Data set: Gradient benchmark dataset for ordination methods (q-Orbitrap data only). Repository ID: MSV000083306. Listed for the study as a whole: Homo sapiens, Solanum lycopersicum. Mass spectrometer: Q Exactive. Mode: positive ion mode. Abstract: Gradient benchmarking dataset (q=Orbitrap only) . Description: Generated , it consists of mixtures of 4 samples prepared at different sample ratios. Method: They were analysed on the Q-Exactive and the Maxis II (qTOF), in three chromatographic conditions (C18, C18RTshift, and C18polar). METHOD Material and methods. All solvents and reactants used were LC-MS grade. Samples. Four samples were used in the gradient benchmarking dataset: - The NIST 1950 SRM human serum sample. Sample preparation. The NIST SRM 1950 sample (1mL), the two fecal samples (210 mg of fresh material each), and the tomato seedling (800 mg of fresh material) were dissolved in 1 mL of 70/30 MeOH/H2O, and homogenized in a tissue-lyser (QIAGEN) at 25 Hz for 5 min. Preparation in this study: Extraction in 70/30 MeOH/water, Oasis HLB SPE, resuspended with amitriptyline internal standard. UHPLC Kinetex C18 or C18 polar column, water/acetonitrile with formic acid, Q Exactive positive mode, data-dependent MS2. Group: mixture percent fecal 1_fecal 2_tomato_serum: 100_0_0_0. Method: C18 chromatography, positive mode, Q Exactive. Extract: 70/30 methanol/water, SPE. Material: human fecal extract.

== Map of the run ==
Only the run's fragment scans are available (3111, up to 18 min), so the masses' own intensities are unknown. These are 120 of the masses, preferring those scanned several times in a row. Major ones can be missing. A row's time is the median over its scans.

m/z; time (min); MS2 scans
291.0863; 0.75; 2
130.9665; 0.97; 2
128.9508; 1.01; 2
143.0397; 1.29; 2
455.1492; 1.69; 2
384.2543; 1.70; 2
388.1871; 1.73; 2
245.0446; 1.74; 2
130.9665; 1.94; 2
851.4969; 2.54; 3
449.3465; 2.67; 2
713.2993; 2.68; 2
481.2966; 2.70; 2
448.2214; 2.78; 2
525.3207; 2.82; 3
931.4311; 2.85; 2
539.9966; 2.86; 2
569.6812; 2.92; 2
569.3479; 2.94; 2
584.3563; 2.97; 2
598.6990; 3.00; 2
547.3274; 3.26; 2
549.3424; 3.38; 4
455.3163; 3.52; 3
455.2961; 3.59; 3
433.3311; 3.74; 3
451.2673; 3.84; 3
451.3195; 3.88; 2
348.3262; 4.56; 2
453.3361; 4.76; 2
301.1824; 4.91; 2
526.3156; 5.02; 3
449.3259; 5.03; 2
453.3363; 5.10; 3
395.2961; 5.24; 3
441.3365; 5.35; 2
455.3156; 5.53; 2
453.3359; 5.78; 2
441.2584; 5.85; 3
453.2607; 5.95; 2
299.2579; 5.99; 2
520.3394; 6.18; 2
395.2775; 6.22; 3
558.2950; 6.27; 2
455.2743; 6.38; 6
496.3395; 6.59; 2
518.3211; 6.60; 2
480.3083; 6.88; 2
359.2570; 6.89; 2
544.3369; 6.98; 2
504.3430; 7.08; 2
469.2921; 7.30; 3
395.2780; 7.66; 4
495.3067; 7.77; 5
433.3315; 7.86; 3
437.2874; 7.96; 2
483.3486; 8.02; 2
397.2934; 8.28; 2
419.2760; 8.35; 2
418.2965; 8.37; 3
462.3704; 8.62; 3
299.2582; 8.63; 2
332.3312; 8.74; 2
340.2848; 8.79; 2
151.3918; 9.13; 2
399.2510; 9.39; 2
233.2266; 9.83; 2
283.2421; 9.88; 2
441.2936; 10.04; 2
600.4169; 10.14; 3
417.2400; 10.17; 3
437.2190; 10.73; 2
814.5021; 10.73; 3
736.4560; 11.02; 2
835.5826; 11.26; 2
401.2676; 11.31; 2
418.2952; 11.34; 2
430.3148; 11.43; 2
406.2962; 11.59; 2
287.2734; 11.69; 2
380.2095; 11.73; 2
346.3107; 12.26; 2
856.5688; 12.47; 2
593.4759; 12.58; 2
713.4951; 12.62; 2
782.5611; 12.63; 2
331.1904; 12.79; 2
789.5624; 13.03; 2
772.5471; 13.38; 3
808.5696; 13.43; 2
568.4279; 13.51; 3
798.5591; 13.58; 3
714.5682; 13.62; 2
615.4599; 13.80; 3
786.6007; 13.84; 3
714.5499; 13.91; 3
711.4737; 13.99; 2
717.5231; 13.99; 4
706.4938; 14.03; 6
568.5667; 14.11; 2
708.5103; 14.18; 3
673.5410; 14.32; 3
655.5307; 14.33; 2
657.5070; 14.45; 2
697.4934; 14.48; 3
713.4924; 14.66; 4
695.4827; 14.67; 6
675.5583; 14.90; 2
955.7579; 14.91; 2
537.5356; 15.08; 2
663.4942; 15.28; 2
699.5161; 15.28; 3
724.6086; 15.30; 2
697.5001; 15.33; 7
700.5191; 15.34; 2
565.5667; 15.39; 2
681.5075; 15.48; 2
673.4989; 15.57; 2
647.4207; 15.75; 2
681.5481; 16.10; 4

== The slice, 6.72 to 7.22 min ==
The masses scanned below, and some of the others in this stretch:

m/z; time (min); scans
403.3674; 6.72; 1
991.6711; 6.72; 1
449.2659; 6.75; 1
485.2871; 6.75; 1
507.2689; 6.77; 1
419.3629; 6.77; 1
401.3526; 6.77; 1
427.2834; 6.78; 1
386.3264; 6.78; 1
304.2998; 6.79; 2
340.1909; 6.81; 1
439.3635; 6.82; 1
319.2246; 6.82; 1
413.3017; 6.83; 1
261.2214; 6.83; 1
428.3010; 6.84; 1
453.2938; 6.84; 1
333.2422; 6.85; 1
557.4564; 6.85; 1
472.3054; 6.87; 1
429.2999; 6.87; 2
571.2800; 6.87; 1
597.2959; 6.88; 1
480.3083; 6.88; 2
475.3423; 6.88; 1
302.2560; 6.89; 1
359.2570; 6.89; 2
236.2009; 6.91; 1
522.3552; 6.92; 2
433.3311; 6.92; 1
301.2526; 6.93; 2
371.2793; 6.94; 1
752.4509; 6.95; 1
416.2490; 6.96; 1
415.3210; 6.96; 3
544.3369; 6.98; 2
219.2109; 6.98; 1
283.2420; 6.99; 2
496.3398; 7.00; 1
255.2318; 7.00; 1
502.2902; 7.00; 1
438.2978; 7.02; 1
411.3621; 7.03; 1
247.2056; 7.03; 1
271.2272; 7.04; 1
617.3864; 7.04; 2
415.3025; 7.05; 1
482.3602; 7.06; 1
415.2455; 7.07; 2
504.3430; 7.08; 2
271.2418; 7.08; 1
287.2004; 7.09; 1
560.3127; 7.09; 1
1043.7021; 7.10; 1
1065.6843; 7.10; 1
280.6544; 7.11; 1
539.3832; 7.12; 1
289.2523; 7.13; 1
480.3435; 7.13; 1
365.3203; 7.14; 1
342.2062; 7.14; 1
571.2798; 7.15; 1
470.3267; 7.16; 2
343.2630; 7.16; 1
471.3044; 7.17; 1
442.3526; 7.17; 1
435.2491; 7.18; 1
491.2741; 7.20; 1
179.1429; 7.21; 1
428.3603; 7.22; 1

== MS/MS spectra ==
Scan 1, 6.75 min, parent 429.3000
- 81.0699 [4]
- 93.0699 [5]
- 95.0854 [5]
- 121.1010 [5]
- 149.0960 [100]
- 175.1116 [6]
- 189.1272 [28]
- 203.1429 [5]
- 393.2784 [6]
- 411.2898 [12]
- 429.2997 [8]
Composition C27H41O4+; not identified further. Estimated probability 1.00.
Peak assignments: m/z 81.0699 C6H9+; m/z 93.0699 C7H9+; m/z 95.0854 C7H11+; m/z 149.0960 C10H13O+; m/z 175.1116 C12H15O+; m/z 189.1272 C13H17O+; m/z 203.1429 C14H19O+; m/z 393.2784 C27H37O2+ (loss of 2 H2O); m/z 411.2898 C27H39O3+ (loss of H2O); m/z 429.2997 precursor

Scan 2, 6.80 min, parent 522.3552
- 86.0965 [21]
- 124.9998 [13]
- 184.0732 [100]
lysophosphatidylcholine; LPC 18:1; C26H52NO7P; [M+H]+.
Peak assignments: m/z 86.0965 C5H12N+; m/z 124.9998 C2H6O4P+; m/z 184.0732 C5H15NO4P+

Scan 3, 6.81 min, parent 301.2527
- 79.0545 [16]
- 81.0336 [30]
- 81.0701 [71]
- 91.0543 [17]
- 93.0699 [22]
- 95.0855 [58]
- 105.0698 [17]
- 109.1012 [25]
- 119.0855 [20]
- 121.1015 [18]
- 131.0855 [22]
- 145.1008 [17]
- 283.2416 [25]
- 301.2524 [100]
Composition C21H33O+; not identified further. Estimated probability 0.99.
Peak assignments: m/z 79.0545 C6H7+; m/z 81.0336 C5H5O+; m/z 81.0701 C6H9+; m/z 91.0543 C7H7+; m/z 93.0699 C7H9+; m/z 95.0855 C7H11+; m/z 105.0698 C8H9+; m/z 109.1012 C8H13+; m/z 119.0855 C9H11+; m/z 131.0855 C10H11+; m/z 145.1008 C11H13+; m/z 283.2416 C21H31+ (loss of H2O); m/z 301.2524 precursor

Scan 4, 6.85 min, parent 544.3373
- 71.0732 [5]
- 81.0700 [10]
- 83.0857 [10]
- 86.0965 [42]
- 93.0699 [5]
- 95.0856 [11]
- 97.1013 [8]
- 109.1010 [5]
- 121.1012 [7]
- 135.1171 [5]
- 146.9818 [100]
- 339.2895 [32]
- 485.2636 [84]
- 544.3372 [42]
Appears at about the same time as scan 2, and the two masses fit one molecule, C26H52NO7P, as [M+H]+ there and [M+Na]+ here. Likely the lipid LPC 18:1 (C26H52NO7P, [M+Na]+). Estimated probability 0.89.
Peak assignments: m/z 81.0700 C6H9+; m/z 83.0857 C6H11+; m/z 86.0965 C5H12N+; m/z 93.0699 C7H9+; m/z 95.0856 C7H11+; m/z 97.1013 C7H13+; m/z 109.1010 C8H13+; m/z 146.9818 C2H5NaO4P+; m/z 339.2895 C21H39O3+; m/z 485.2636 C23H43NaO7P+ (loss of C3H9N); m/z 544.3372 precursor

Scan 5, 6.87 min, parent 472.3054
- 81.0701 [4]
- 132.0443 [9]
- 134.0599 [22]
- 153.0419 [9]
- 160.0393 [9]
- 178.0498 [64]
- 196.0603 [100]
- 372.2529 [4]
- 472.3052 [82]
Formula C28H41NO5 ([M+H]+), rings plus double bonds: 9. No structure assigned.
Peak assignments: m/z 81.0701 C6H9+; m/z 132.0443 C8H6NO+; m/z 134.0599 C8H8NO+; m/z 160.0393 C9H6NO2+; m/z 178.0498 C9H8NO3+; m/z 196.0603 C9H10NO4+; m/z 372.2529 C23H34NO3+; m/z 472.3052 precursor

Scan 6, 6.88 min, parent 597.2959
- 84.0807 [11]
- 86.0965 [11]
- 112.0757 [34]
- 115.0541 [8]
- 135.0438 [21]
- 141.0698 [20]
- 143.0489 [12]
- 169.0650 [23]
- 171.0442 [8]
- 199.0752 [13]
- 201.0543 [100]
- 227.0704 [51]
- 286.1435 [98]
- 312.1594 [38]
Composition C36H41N2O6+; not identified further. Estimated probability 0.98.
Peak assignments: m/z 84.0807 C5H10N+; m/z 86.0965 C5H12N+; m/z 112.0757 C6H10NO+; m/z 115.0541 C9H7+; m/z 135.0438 C8H7O2+; m/z 141.0698 C11H9+; m/z 143.0489 C10H7O+; m/z 169.0650 C12H9O+; m/z 171.0442 C11H7O2+; m/z 199.0752 C13H11O2+; m/z 201.0543 C12H9O3+; m/z 227.0704 C14H11O3+; m/z 286.1435 C17H20NO3+; m/z 312.1594 C19H22NO3+

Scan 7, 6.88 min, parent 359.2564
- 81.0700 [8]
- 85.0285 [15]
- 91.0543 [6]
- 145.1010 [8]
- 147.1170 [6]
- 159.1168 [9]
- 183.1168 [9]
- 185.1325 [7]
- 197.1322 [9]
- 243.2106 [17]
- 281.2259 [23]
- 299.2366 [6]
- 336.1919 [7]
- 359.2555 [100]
Low-mass fragments fit 159.1168 C12H15+, 147.1170 C11H15+, 145.1010 C11H13+, 91.0543 C7H7+, 85.0285 C4H5O2+, 81.0700 C6H9+. Commonly read as 91.0543 (benzyl or tropylium), though other structures fit. No formula scored well. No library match.

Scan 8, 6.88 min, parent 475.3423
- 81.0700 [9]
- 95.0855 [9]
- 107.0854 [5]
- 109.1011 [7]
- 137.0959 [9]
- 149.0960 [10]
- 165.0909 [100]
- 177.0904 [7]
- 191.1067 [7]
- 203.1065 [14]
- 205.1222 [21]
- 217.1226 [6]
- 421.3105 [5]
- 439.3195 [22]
Composition C29H47O5+; not identified further. Estimated probability 1.00.
Peak assignments: m/z 81.0700 C6H9+; m/z 95.0855 C7H11+; m/z 107.0854 C8H11+; m/z 109.1011 C8H13+; m/z 137.0959 C9H13O+; m/z 149.0960 C10H13O+; m/z 165.0909 C10H13O2+; m/z 177.0904 C11H13O2+; m/z 191.1067 C12H15O2+; m/z 203.1065 C13H15O2+; m/z 205.1222 C13H17O2+; m/z 217.1226 C14H17O2+; m/z 421.3105 C29H41O2+ (loss of 3 H2O); m/z 439.3195 C29H43O3+ (loss of 2 H2O)

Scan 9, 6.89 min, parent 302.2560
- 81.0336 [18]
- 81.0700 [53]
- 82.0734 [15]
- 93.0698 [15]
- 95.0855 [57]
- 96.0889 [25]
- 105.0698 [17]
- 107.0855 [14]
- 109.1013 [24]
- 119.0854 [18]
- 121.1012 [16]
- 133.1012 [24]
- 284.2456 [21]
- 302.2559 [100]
Ion formula probably C21H33O+. What was isolated is the M+1 isotope of that ion. Estimated probability 0.84.

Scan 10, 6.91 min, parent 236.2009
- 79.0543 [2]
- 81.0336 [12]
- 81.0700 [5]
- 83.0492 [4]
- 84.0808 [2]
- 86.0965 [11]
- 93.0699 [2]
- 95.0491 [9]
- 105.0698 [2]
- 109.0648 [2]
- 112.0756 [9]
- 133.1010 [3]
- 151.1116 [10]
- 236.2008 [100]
Likely the lipid FA 10:2 amide of piperidine (C15H25NO, [M+H]+). Estimated probability 0.89.
Peak assignments: m/z 79.0543 C6H7+; m/z 81.0336 C5H5O+; m/z 81.0700 C6H9+; m/z 83.0492 C5H7O+; m/z 84.0808 C5H10N+; m/z 86.0965 C5H12N+; m/z 93.0699 C7H9+; m/z 95.0491 C6H7O+; m/z 105.0698 C8H9+; m/z 109.0648 C7H9O+; m/z 112.0756 C6H10NO+; m/z 151.1116 C10H15O+ (loss of C5H11N); m/z 236.2008 precursor

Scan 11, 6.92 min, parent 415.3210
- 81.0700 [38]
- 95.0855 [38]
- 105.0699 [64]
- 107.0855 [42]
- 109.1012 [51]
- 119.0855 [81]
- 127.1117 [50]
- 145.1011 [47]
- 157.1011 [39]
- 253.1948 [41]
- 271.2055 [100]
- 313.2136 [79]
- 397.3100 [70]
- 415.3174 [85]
Ion C27H43O3+, likely [M+H]+ of C27H42O3; structure open. Estimated probability 0.79.
Peak assignments: m/z 81.0700 C6H9+; m/z 95.0855 C7H11+; m/z 105.0699 C8H9+; m/z 107.0855 C8H11+; m/z 109.1012 C8H13+; m/z 119.0855 C9H11+; m/z 127.1117 C8H15O+; m/z 145.1011 C11H13+; m/z 157.1011 C12H13+; m/z 253.1948 C19H25+; m/z 271.2055 C19H27O+; m/z 397.3100 C27H41O2+ (loss of H2O); m/z 415.3174 precursor
Chance of each structure for C27H42O3 [M+H]+: Smilagenone, CC1CCC2(OC1)OC1CC3C4CCC5CC(=O)CCC5(C)C4CCC3(C)C1C2C (0.14); CC1CCC2(OC1)OC1C(=O)C3C4CCC5CCCCC5(C)C4CCC3(C)C1C2C (0.06); CC1CCC2(OC1)OC1CC3C4CC(O)C5CC=CCC5(C)C4CCC3(C)C1C2C (0.04); CC1CCC2(OC1)OC1CC3C4CCC5CCCCC5(C)C4C(=O)CC3(C)C1C2C (0.04); something else (0.72)

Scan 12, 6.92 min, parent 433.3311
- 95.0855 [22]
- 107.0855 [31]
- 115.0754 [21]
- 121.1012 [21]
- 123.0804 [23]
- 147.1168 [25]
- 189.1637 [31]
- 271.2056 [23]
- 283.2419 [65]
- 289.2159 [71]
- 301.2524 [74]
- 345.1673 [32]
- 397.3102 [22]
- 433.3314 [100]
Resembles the [M+H]+ spectrum of Hecogenin (CC1CCC2(OC1)OC1CC3C4CCC5CC(O)CCC5(C)C4CC(=O)C3(C)C1C2C, m/z 431.3156); the precursor differs by +H2. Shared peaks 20, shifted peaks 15. That gives C27H44O4 ([M+H]+). The link is tentative.
Peak assignments: m/z 95.0855 C7H11+; m/z 107.0855 C8H11+; m/z 147.1168 C11H15+; m/z 189.1637 C14H21+; m/z 271.2056 C19H27O+; m/z 283.2419 C21H31+; m/z 289.2159 C19H29O2+; m/z 301.2524 C21H33O+; m/z 397.3102 C27H41O2+ (loss of 2 H2O); m/z 433.3314 precursor

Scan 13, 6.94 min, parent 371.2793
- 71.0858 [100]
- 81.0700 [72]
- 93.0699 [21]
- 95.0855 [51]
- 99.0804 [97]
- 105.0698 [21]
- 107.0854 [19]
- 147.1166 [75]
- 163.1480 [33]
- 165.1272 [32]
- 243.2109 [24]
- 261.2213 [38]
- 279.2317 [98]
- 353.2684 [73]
Likely the lipid MG 18:2;O (C21H38O5, [M+H]+). Estimated probability 0.71.
Peak assignments: m/z 71.0858 C5H11+; m/z 81.0700 C6H9+; m/z 93.0699 C7H9+; m/z 95.0855 C7H11+; m/z 99.0804 C6H11O+; m/z 105.0698 C8H9+; m/z 107.0854 C8H11+; m/z 147.1166 C11H15+; m/z 163.1480 C12H19+; m/z 165.1272 C11H17O+; m/z 243.2109 C18H27+; m/z 261.2213 C18H29O+; m/z 279.2317 C18H31O2+ (loss of C3H8O3); m/z 353.2684 C21H37O4+ (loss of H2O)

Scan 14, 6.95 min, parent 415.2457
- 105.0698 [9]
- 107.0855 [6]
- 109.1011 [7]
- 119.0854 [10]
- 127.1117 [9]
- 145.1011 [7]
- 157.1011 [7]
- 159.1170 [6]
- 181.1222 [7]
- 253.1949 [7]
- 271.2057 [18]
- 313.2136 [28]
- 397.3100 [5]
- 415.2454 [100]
Ion C23H36NaO5+, likely [M+Na]+ of C23H36O5; structure open. Estimated probability 0.85.
Peak assignments: m/z 105.0698 C8H9+; m/z 107.0855 C8H11+; m/z 109.1011 C8H13+; m/z 119.0854 C9H11+; m/z 127.1117 C8H15O+; m/z 145.1011 C11H13+; m/z 157.1011 C12H13+; m/z 159.1170 C12H15+; m/z 181.1222 C11H17O2+; m/z 253.1949 C19H25+; m/z 271.2057 C19H27O+; m/z 313.2136 C19H30NaO2+; m/z 415.2454 precursor

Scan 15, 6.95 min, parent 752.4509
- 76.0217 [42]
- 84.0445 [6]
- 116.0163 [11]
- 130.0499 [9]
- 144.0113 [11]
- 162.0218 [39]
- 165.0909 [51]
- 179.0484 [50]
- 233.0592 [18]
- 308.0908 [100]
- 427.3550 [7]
Ion C39H66N3O9S+, likely [M+H]+ of C39H65N3O9S; structure open. Estimated probability 0.85.
Peak assignments: m/z 76.0217 C2H6NS+; m/z 84.0445 C4H6NO+; m/z 116.0163 C4H6NOS+; m/z 130.0499 C5H8NO3+; m/z 144.0113 C5H6NO2S+; m/z 162.0218 C5H8NO3S+; m/z 165.0909 C10H13O2+

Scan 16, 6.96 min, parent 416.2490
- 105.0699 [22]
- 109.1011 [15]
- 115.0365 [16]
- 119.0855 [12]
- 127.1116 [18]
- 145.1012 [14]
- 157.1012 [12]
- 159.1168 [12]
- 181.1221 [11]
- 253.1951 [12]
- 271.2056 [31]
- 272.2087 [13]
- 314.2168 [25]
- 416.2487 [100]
Ion C23H36NaO5+, likely [M+Na]+ of C23H36O5; structure open. What was isolated is the M+1 isotope of that ion. Estimated probability 0.75.

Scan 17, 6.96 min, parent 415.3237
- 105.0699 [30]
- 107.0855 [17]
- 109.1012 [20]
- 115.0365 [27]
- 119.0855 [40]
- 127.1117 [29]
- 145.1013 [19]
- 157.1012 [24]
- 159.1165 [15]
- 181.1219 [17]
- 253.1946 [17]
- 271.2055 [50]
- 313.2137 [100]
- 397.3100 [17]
Low-mass fragments fit 159.1165 C12H15+, 157.1012 C12H13+, 145.1013 C11H13+, 127.1117 C8H15O+, 119.0855 C9H11+, 109.1012 C8H13+, 107.0855 C8H11+, 105.0699 C8H9+. No formula scored well. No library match.

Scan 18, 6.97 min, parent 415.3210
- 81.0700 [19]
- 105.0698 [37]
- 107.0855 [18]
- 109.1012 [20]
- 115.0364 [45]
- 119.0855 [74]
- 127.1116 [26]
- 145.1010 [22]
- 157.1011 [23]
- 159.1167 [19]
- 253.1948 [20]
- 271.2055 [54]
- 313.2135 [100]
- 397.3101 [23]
Ion C27H43O3+, likely [M+H]+ of C27H42O3; structure open. Estimated probability 0.78.
Peak assignments: m/z 81.0700 C6H9+; m/z 105.0698 C8H9+; m/z 107.0855 C8H11+; m/z 109.1012 C8H13+; m/z 119.0855 C9H11+; m/z 127.1116 C8H15O+; m/z 145.1010 C11H13+; m/z 157.1011 C12H13+; m/z 159.1167 C12H15+; m/z 253.1948 C19H25+; m/z 271.2055 C19H27O+; m/z 397.3101 C27H41O2+ (loss of H2O)
Chance of each structure for C27H42O3 [M+H]+: Smilagenone, CC1CCC2(OC1)OC1CC3C4CCC5CC(=O)CCC5(C)C4CCC3(C)C1C2C (0.14); CC1CCC2(OC1)OC1C(=O)C3C4CCC5CCCCC5(C)C4CCC3(C)C1C2C (0.06); CC1CCC2(OC1)OC1CC3C4CC(O)C5CC=CCC5(C)C4CCC3(C)C1C2C (0.04); CC1CCC2(OC1)OC1CC3C4CCC5CCCCC5(C)C4C(=O)CC3(C)C1C2C (0.04); something else (0.72)

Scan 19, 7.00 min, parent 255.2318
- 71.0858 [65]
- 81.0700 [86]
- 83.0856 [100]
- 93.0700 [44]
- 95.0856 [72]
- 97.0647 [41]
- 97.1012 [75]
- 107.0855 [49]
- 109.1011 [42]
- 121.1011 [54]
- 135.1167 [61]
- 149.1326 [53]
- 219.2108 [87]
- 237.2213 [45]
Composition C16H31O2+; not identified further. Estimated probability 1.00.
Peak assignments: m/z 71.0858 C5H11+; m/z 81.0700 C6H9+; m/z 83.0856 C6H11+; m/z 93.0700 C7H9+; m/z 95.0856 C7H11+; m/z 97.0647 C6H9O+; m/z 97.1012 C7H13+; m/z 107.0855 C8H11+; m/z 109.1011 C8H13+; m/z 219.2108 C16H27+ (loss of 2 H2O); m/z 237.2213 C16H29O+ (loss of H2O)

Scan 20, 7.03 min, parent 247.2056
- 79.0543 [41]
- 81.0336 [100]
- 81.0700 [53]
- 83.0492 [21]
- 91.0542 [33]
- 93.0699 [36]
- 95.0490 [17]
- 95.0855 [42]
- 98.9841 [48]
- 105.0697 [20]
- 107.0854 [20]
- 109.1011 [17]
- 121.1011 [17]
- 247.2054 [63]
Composition C17H27O+; not identified further. Estimated probability 1.00.
Peak assignments: m/z 79.0543 C6H7+; m/z 81.0336 C5H5O+; m/z 81.0700 C6H9+; m/z 83.0492 C5H7O+; m/z 91.0542 C7H7+; m/z 93.0699 C7H9+; m/z 95.0490 C6H7O+; m/z 95.0855 C7H11+; m/z 105.0697 C8H9+; m/z 107.0854 C8H11+; m/z 109.1011 C8H13+; m/z 247.2054 precursor

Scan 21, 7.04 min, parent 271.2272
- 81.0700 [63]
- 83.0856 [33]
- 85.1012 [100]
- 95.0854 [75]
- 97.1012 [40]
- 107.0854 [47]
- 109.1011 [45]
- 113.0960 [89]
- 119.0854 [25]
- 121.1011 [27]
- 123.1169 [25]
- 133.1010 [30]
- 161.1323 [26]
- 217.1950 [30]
Ion C16H31O3+, likely [M+H]+ of C16H30O3; structure open. Estimated probability 0.92. Class: Fatty Acyls.
Peak assignments: m/z 81.0700 C6H9+; m/z 83.0856 C6H11+; m/z 85.1012 C6H13+; m/z 95.0854 C7H11+; m/z 97.1012 C7H13+; m/z 107.0854 C8H11+; m/z 109.1011 C8H13+; m/z 113.0960 C7H13O+; m/z 119.0854 C9H11+; m/z 217.1950 C16H25+ (loss of 3 H2O)

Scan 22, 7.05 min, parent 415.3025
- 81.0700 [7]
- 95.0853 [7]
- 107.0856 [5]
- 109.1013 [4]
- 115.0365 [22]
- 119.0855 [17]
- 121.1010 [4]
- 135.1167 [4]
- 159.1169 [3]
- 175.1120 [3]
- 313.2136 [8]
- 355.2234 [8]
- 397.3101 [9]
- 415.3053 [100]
Low-mass fragments fit 159.1169 C12H15+, 119.0855 C9H11+, 109.1013 C8H13+, 107.0856 C8H11+, 95.0853 C7H11+, 81.0700 C6H9+. No formula scored well. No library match.

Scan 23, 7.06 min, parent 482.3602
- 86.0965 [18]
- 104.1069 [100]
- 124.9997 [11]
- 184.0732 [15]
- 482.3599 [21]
Likely the lipid LPC O-16:0 (C24H52NO6P, [M+H]+). Estimated probability 0.84.
Peak assignments: m/z 86.0965 C5H12N+; m/z 104.1069 C5H14NO+; m/z 124.9997 C2H6O4P+; m/z 184.0732 C5H15NO4P+; m/z 482.3599 precursor

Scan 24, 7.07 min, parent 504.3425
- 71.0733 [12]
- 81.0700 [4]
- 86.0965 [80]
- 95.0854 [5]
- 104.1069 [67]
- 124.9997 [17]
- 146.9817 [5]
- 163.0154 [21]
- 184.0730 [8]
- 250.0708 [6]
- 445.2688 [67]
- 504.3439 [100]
Comes out with scan 23, and together they fit one molecule, C24H52NO6P, as [M+H]+ there and [M+Na]+ here. Likely the lipid LPC O-16:0 (C24H52NO6P, [M+Na]+). Estimated probability 0.78.
Peak assignments: m/z 81.0700 C6H9+; m/z 86.0965 C5H12N+; m/z 95.0854 C7H11+; m/z 104.1069 C5H14NO+; m/z 146.9817 C2H5NaO4P+; m/z 445.2688 C21H43NaO6P+ (loss of C3H9N); m/z 504.3439 precursor

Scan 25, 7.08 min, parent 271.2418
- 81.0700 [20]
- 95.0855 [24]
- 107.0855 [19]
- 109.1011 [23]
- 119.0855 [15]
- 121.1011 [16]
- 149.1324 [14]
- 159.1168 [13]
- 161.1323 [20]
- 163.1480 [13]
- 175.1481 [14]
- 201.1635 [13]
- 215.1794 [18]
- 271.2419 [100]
Composition C20H31+; not identified further. Estimated probability 1.00.
Peak assignments: m/z 81.0700 C6H9+; m/z 95.0855 C7H11+; m/z 107.0855 C8H11+; m/z 109.1011 C8H13+; m/z 119.0855 C9H11+; m/z 149.1324 C11H17+; m/z 159.1168 C12H15+; m/z 161.1323 C12H17+; m/z 163.1480 C12H19+; m/z 175.1481 C13H19+ (loss of C7H12); m/z 201.1635 C15H21+ (loss of C5H10); m/z 215.1794 C16H23+ (loss of C4H8); m/z 271.2419 precursor

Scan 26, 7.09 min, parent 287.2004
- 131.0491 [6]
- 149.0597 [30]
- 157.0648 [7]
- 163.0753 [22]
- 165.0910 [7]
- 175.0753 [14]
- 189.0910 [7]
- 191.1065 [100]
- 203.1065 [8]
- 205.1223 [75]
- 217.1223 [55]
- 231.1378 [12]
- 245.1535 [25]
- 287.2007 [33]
Composition C19H27O2+; not identified further. Estimated probability 0.99. Class: Prenol lipids.
Peak assignments: m/z 131.0491 C9H7O+; m/z 149.0597 C9H9O2+; m/z 157.0648 C11H9O+; m/z 163.0753 C10H11O2+; m/z 165.0910 C10H13O2+; m/z 175.0753 C11H11O2+; m/z 189.0910 C12H13O2+ (loss of C7H14); m/z 191.1065 C12H15O2+ (loss of C7H12); m/z 203.1065 C13H15O2+ (loss of C6H12); m/z 205.1223 C13H17O2+ (loss of C6H10); m/z 217.1223 C14H17O2+ (loss of C5H10); m/z 231.1378 C15H19O2+ (loss of C4H8); m/z 245.1535 C16H21O2+ (loss of C3H6); m/z 287.2007 precursor

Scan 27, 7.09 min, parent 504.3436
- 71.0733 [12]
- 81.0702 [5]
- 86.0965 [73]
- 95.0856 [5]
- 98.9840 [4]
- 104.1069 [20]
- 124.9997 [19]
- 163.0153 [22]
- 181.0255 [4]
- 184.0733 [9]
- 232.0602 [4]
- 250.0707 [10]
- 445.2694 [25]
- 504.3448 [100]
Elutes with scan 23, and together they fit one molecule, C24H52NO6P, as [M+H]+ there and [M+Na]+ here. Likely the lipid LPC O-16:0 (C24H52NO6P, [M+Na]+). Another ion of the same compound would help confirm this. Estimated probability 0.74.
Peak assignments: m/z 81.0702 C6H9+; m/z 86.0965 C5H12N+; m/z 95.0856 C7H11+; m/z 104.1069 C5H14NO+; m/z 445.2694 C21H43NaO6P+ (loss of C3H9N); m/z 504.3448 precursor

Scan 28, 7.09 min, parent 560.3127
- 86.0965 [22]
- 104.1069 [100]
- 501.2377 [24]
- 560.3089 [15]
Likely the lipid LPC 18:1 (C26H52NO7P, [M+K]+). Estimated probability 0.89.
Peak assignments: m/z 86.0965 C5H12N+; m/z 104.1069 C5H14NO+; m/z 501.2377 C23H43KO7P+ (loss of C3H9N); m/z 560.3089 precursor

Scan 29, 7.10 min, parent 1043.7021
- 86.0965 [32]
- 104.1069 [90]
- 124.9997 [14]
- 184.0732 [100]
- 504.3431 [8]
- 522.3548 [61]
Composition C52H105N2O14P2+; not identified further. Estimated probability 0.99.
Peak assignments: m/z 86.0965 C5H12N+; m/z 104.1069 C5H14NO+; m/z 124.9997 C2H6O4P+; m/z 184.0732 C5H15NO4P+; m/z 504.3431 C26H51NO6P+

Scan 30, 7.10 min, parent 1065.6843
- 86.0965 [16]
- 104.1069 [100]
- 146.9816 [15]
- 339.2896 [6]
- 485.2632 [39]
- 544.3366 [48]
Comes out with scan 28, and together they fit one molecule, C26H52NO7P, as [M+K]+ there and [2M+Na]+ here. So this ion is probably C52H104N2NaO14P2+.
Peak assignments: m/z 86.0965 C5H12N+; m/z 104.1069 C5H14NO+; m/z 146.9816 C2H5NaO4P+

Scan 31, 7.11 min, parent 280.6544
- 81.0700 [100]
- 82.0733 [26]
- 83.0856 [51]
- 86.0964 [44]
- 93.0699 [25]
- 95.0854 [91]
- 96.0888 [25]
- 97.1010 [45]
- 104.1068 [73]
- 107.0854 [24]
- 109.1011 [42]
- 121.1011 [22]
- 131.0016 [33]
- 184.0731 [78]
No formula scored well. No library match.

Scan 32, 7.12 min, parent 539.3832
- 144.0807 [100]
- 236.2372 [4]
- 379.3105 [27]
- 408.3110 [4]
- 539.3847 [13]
Elutes with scan 28, and together they fit one molecule, C26H52NO7P, as [M+K]+ there and [M+NH4]+ here. Without that clue: Ion C33H51N2O4+, likely [M+H]+ of C33H50N2O4; structure open. Estimated probability 0.88.
Peak assignments: m/z 144.0807 C10H10N+; m/z 236.2372 C16H30N+; m/z 379.3105 C26H39N2+; m/z 408.3110 C24H42NO4+; m/z 539.3847 precursor

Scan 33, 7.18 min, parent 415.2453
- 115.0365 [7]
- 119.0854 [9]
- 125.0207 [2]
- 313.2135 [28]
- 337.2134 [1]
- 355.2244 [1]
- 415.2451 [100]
Ion C23H36NaO5+, likely [M+Na]+ of C23H36O5; structure open. Estimated probability 0.87.
Peak assignments: m/z 115.0365 C3H8NaO3+; m/z 119.0854 C9H11+; m/z 125.0207 C4H6NaO3+; m/z 313.2135 C19H30NaO2+; m/z 337.2134 C21H30NaO2+ (loss of C2H6O3); m/z 355.2244 C21H32NaO3+ (loss of C2H4O2); m/z 415.2451 precursor

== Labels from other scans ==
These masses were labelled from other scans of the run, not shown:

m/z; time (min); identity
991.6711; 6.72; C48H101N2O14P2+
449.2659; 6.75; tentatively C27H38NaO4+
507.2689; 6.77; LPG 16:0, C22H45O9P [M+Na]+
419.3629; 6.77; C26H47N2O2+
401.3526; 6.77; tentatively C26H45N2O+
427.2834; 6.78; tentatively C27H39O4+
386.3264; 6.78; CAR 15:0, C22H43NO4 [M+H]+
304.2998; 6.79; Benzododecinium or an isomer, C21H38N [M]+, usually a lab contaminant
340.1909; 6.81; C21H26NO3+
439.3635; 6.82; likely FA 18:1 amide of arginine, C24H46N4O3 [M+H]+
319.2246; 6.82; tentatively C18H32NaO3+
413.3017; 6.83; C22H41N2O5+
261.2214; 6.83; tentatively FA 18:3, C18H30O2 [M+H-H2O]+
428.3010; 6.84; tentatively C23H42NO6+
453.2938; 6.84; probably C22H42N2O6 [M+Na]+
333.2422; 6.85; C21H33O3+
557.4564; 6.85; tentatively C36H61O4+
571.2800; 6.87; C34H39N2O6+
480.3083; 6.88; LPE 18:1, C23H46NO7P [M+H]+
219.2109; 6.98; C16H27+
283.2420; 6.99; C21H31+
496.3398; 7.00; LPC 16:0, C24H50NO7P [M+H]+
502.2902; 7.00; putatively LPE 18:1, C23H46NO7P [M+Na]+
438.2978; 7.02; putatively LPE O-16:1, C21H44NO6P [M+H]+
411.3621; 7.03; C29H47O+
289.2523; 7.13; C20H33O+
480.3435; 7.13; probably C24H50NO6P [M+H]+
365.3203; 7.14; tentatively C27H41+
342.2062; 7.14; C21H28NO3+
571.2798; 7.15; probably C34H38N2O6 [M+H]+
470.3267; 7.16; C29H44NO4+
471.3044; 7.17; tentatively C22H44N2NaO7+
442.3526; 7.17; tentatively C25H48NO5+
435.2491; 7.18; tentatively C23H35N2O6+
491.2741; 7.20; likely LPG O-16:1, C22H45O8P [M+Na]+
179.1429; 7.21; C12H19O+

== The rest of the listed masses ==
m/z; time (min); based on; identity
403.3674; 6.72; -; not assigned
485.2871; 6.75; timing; probably [M+H]+ of the molecule that gives 507.2689 (LPG 16:0)
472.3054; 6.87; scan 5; probably C28H41NO5 [M+H]+
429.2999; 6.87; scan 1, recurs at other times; C27H41O4+ (perhaps background, or a peak's tail)
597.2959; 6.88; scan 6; C36H41N2O6+
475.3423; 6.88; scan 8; C29H47O5+
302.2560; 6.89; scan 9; perhaps an isotope peak of C21H33O+
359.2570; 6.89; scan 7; not assigned
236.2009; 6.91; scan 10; likely FA 10:2 amide of piperidine, C15H25NO [M+H]+
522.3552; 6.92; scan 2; LPC 18:1, C26H52NO7P [M+H]+
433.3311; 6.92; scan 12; probably C27H44O4 [M+H]+
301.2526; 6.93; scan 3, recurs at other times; C21H33O+ (perhaps background, or a peak's tail)
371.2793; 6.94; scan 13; likely MG 18:2;O, C21H38O5 [M+H]+
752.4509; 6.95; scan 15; probably C39H65N3O9S [M+H]+
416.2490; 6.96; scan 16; perhaps an isotope peak of C23H36NaO5+
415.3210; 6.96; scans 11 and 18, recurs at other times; probably C27H42O3 [M+H]+ (perhaps background, or a peak's tail)
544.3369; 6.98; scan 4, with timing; probably [M+Na]+ of the molecule that gives 522.3552 (LPC 18:1)
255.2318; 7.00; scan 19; C16H31O2+
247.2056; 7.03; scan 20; C17H27O+
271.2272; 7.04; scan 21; probably C16H30O3 [M+H]+
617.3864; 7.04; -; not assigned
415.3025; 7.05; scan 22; not assigned
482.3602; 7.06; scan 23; likely LPC O-16:0, C24H52NO6P [M+H]+
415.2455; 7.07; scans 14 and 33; probably C23H36O5 [M+Na]+
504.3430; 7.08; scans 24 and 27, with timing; probably [M+Na]+ of the molecule that gives 482.3602 (likely LPC O-16:0)
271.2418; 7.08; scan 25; C20H31+
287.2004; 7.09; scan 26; C19H27O2+
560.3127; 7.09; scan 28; likely LPC 18:1, C26H52NO7P [M+K]+
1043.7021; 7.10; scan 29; C52H105N2O14P2+
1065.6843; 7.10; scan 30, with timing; probably [2M+Na]+ of the molecule that gives 560.3127 (likely LPC 18:1)
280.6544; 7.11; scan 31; not assigned
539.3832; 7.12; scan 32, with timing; probably C33H50N2O4 [M+H]+, though it may just be [M+NH4]+ of the molecule that gives 560.3127 (likely LPC 18:1)
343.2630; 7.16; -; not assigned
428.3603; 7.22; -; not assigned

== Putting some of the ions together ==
- At 6.77 min, 2 masses probably come from one molecule, LPG 16:0 (C22H45O9P): 507.2689 [M+Na]+ and 485.2871 [M+H]+.
- At 6.92 min, 2 masses probably come from one molecule, LPC 18:1 (C26H52NO7P): 522.3552 [M+H]+ and 544.3369 [M+Na]+.
- At 7.06 min, 2 masses probably come from one molecule, likely LPC O-16:0 (C24H52NO6P): 482.3602 [M+H]+ and 504.3430 [M+Na]+.
- At 7.09 min, 2 masses probably come from one molecule, likely LPC 18:1 (C26H52NO7P): 560.3127 [M+K]+ and 1065.6843 [2M+Na]+.